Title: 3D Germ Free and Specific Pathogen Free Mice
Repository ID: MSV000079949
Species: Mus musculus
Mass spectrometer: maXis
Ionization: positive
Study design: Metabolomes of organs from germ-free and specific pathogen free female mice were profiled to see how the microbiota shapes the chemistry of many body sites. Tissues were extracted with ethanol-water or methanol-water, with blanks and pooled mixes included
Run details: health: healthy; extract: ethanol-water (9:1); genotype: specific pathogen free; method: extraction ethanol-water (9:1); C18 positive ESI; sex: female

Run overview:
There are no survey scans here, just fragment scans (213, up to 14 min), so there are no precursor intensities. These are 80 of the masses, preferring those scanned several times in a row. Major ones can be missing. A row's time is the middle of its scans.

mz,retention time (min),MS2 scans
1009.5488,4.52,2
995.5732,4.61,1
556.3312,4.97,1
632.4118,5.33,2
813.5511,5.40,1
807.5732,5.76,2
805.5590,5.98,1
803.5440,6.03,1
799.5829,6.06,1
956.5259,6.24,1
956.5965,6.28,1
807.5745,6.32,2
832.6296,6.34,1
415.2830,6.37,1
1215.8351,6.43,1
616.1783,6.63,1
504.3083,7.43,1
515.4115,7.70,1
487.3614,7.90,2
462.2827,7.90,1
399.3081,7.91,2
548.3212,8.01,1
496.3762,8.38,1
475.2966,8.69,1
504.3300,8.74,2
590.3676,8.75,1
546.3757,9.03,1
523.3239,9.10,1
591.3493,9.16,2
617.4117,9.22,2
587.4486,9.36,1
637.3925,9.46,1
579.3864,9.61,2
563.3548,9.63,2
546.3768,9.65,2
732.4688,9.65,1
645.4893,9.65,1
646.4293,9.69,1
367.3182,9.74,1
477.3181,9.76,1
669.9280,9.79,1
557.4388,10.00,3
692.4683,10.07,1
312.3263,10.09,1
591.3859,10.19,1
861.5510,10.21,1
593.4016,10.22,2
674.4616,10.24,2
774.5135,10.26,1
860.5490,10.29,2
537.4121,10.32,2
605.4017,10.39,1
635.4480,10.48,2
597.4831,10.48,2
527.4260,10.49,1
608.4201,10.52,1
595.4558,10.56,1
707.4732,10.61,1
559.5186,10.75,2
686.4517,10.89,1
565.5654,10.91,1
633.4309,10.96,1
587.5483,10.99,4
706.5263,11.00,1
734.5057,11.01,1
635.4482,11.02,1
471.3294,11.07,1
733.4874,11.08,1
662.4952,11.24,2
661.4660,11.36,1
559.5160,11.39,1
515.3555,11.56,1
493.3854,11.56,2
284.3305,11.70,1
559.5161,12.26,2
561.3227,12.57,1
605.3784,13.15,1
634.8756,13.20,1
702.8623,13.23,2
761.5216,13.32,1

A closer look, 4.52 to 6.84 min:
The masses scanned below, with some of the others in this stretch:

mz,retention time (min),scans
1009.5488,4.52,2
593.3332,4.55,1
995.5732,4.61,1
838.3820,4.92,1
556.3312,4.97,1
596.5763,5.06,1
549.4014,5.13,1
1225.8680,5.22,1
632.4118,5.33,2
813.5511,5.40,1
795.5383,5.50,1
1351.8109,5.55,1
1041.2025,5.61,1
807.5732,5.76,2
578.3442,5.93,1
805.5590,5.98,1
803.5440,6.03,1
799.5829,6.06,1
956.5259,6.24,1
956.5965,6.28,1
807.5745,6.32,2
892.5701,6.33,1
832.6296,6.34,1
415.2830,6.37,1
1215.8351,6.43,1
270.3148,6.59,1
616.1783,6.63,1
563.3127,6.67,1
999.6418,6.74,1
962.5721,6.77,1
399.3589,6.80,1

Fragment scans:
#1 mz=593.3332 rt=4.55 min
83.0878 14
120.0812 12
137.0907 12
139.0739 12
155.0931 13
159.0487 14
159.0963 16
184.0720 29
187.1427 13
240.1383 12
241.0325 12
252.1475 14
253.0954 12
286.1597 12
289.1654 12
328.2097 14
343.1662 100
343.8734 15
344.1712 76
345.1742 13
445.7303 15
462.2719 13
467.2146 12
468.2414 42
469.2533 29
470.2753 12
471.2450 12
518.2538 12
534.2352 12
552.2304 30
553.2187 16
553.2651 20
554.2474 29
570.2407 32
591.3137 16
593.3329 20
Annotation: C33H45N4O6+; most likely C33H44N4O6 as [M+H]+. No structure assigned. A better scan would help confirm this. Estimated probability 0.80.
Peak assignments: m/z 593.3329 C33H45N4O6+ (precursor); m/z 518.2538 C31H36NO6+ loss of C2H9N3; m/z 470.2753 C27H38N2O5+•; m/z 468.2414 C30H32N2O3+•; m/z 462.2719 C25H38N2O6+•; m/z 344.1712 C19H24N2O4+•; m/z 343.1662 C19H23N2O4+; m/z 328.2097 C15H28N4O4+•; m/z 286.1597 C21H20N+; m/z 253.0954 C12H15NO5+•; m/z 252.1475 C13H20N2O3+•; m/z 241.0325 C8H7N3O6+•; m/z 240.1383 C16H18NO+; m/z 155.0931 C6H11N4O+; m/z 139.0739 C6H9N3O+•; m/z 120.0812 C8H10N+
Candidates for C33H44N4O6 [M+H]+, with the chance of each: 10% CCC1=C(C)C(=O)NC1CC1=NC(=Cc2[nH]c(CC3NC(=O)C(CC)C3C)c(C)c2CCC(=O)O)C(CCC(=O)O)=C1C (in silico); 3% CCC=C(C)C(Cc1[nH]c(C=C2N=C(CC3NC(=O)C(C)=C3CC)C(C)=C2CCC(=O)O)c(CCC(=O)O)c1C)NC=O; 87% other

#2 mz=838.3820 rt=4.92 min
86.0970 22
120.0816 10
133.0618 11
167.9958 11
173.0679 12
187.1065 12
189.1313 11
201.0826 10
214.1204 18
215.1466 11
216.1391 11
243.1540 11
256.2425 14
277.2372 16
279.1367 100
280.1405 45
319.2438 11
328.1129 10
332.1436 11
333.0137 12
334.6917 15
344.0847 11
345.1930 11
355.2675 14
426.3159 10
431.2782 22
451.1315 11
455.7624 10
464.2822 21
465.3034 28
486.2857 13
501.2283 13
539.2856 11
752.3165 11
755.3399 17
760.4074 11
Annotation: Fragments with one fitting formula: 120.0816 C8H10N+, 86.0970 C5H12N+.

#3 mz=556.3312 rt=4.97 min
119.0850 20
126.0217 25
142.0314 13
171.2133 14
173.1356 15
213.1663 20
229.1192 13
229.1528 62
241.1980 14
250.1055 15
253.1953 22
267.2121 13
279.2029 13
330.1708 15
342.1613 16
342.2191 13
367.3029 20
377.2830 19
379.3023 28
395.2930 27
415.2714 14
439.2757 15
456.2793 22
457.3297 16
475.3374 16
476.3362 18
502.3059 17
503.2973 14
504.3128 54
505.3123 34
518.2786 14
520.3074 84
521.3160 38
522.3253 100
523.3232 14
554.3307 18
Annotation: Ion formula probably C29H50NO7S+.

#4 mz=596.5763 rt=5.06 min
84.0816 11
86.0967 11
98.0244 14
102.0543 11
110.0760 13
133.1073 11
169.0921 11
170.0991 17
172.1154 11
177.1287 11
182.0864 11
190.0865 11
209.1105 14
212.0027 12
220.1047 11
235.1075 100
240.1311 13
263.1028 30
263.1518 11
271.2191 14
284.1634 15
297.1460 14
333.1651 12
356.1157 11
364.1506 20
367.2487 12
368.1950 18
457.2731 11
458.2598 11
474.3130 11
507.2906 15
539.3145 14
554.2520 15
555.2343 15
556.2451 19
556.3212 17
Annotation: Fragments with one fitting formula: 102.0543 C4H8NO2+, 98.0244 C4H4NO2+, 86.0967 C5H12N+, 84.0816 C5H10N+.

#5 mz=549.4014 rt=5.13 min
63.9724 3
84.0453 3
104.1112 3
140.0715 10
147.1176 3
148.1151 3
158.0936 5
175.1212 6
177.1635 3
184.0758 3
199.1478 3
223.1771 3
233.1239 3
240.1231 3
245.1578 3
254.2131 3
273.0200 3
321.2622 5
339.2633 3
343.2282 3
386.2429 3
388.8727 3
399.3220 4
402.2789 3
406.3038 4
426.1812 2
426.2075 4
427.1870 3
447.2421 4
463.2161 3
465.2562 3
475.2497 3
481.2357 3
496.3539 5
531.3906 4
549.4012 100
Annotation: Mass differences fit H2O to 531.3906. Fragments with one fitting formula: 147.1176 C11H15+, 140.0715 C7H10NO2+, 84.0453 C4H6NO+.

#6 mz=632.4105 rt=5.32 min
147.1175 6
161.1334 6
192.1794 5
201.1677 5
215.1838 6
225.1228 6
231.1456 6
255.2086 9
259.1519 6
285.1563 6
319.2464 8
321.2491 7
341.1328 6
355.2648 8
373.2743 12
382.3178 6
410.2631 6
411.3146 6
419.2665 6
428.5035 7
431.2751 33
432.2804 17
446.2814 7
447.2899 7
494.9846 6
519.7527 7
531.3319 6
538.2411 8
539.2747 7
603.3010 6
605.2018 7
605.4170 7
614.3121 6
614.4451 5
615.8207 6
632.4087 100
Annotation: Fragments with one fitting formula: 161.1334 C12H17+, 147.1175 C11H15+.

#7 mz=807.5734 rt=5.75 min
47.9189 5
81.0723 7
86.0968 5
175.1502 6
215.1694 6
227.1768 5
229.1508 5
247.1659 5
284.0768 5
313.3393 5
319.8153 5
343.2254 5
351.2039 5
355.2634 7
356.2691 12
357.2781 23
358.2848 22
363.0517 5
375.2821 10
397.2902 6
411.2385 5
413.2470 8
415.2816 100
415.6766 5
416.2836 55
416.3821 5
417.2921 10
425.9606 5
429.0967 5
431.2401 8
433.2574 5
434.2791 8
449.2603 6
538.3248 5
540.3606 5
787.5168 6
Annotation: The ion is C48H80NaO8+. Estimated probability 0.98.
Peak assignments: m/z 415.2816 C24H40NaO4+; m/z 411.2385 C22H35O7+; m/z 355.2634 C24H35O2+; m/z 247.1659 C14H24NaO2+

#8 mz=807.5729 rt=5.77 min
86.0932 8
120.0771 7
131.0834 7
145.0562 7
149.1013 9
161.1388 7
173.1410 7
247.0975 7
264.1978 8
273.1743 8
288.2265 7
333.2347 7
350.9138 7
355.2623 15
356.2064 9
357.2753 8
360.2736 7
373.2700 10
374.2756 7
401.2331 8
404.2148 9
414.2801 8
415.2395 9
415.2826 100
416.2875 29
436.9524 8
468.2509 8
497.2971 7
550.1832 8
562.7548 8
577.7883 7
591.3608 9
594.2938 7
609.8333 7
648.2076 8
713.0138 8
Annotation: Ion formula probably C48H80NaO8+. Estimated probability 0.90.
Peak assignments: m/z 401.2331 C24H33O5+; m/z 373.2700 C22H38NaO3+; m/z 357.2753 C22H38NaO2+; m/z 247.0975 C14H15O4+

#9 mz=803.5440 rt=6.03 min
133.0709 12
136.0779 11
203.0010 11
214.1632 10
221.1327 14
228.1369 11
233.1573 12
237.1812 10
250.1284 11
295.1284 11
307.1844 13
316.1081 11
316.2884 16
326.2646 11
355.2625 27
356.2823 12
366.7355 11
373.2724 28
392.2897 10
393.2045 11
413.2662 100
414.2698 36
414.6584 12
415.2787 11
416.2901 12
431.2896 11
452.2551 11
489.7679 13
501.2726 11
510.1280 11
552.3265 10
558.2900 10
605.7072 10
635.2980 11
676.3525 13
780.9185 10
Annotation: Ion formula probably C48H76NaO8+.

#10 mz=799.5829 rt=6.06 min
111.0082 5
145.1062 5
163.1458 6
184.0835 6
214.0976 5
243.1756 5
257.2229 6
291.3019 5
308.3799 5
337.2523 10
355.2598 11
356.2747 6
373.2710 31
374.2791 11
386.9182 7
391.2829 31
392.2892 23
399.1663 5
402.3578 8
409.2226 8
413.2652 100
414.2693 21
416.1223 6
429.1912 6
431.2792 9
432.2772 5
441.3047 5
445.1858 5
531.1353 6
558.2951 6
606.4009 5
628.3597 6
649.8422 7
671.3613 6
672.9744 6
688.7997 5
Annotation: Ion formula probably C50H80NaO6+. Estimated probability 0.53.
Peak assignments: m/z 413.2652 C24H38NaO4+; m/z 373.2710 C22H38NaO3+; m/z 355.2598 C22H36NaO2+; m/z 337.2523 C24H33O+; m/z 243.1756 C17H23O+; m/z 111.0082 C5H3O3+

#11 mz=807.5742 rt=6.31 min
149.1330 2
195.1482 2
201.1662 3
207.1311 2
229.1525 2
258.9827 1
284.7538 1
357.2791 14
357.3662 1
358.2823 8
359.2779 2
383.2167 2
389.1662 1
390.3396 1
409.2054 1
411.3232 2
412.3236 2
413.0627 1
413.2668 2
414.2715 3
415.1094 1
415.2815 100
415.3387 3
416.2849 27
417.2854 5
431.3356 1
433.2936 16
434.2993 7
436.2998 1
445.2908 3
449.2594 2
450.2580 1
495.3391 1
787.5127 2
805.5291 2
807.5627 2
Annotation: The ion is C48H80NaO8+. Estimated probability 1.00.
Peak assignments: m/z 415.2815 C24H40NaO4+; m/z 357.2791 C24H37O2+

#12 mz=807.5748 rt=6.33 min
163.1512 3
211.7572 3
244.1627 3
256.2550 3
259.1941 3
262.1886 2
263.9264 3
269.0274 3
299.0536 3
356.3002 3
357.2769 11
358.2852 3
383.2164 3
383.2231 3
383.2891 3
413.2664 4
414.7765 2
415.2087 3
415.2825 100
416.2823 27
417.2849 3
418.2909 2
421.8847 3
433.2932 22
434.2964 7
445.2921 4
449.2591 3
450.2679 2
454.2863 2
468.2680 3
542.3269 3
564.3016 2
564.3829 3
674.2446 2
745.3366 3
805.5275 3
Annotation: The ion is C48H80NaO8+. Estimated probability 0.97. Likely class: Steroids and steroid derivatives.

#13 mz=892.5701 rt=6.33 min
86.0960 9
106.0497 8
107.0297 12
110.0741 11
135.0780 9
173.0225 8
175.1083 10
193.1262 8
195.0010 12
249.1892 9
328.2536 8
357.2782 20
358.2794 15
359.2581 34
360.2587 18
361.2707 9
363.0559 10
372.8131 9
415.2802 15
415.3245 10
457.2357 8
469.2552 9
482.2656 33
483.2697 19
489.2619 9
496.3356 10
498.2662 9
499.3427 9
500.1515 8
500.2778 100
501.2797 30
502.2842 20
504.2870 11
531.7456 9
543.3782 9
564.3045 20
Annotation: Fragments with one fitting formula: 106.0497 C3H8NO3+, 86.0960 C5H12N+.

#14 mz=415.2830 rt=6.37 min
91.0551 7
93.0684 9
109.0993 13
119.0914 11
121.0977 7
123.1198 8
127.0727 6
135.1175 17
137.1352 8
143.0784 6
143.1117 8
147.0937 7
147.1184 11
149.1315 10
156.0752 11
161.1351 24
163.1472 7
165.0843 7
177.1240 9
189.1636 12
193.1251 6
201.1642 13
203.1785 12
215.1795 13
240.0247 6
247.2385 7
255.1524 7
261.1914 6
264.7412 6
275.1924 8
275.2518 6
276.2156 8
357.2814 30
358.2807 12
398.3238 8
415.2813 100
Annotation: Ion formula probably C24H40NaO4+.

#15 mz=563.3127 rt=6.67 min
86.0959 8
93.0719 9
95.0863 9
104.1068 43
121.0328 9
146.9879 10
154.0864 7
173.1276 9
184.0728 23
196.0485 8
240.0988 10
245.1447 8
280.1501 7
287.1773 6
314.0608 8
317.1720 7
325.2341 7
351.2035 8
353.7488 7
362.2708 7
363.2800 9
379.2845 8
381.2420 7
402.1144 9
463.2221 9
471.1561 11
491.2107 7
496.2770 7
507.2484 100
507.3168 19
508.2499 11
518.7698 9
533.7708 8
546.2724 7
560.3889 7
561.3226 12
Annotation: Mass differences fit C4H8 to 507.2484. Fragments with one fitting formula: 104.1068 C5H14NO+, 95.0863 C7H11+, 86.0959 C5H12N+.

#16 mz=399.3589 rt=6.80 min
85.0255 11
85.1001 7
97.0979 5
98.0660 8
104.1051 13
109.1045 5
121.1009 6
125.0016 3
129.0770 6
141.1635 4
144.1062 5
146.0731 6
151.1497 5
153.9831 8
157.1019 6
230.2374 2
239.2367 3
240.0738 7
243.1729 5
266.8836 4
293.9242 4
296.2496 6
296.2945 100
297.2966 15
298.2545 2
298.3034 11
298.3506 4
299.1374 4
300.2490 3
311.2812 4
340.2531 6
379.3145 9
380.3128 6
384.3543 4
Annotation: C23H47N2O3+; most likely C23H46N2O3 as [M+H]+. No structure assigned. Estimated probability 0.88. Likely class: Carboxylic acids and derivatives.
Peak assignments: m/z 296.2945 C19H38NO+; m/z 157.1019 C12H13+; m/z 141.1635 C10H21+; m/z 121.1009 C9H13+
Candidates for C23H46N2O3 [M+H]+, with the chance of each: 46% pendecamaine, CCCCCCCCCCCCCCCC(=O)NCCC[N+](C)(C)CC(=O)[O-]; 54% other

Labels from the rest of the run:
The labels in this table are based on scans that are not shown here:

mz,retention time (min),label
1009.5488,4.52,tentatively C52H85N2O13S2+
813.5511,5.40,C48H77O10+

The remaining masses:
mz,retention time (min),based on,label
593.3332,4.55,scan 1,probably C33H44N4O6 [M+H]+
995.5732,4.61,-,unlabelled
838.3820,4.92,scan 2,unlabelled
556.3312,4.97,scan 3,tentatively C29H50NO7S+
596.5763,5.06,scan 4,unlabelled
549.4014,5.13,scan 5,unlabelled
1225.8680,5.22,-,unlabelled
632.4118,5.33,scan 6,unlabelled
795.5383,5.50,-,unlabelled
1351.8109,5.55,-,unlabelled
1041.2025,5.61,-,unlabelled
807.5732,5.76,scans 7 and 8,C48H80NaO8+
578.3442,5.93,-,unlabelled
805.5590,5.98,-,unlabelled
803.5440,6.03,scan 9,tentatively C48H76NaO8+
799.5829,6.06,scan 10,tentatively C50H80NaO6+
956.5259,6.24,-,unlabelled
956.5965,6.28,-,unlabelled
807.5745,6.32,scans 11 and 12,C48H80NaO8+
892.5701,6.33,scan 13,unlabelled
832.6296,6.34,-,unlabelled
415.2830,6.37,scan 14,tentatively C24H40NaO4+
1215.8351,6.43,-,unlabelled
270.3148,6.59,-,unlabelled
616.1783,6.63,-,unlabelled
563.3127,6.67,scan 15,unlabelled
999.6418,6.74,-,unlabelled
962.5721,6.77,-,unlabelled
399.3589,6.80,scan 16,probably C23H46N2O3 [M+H]+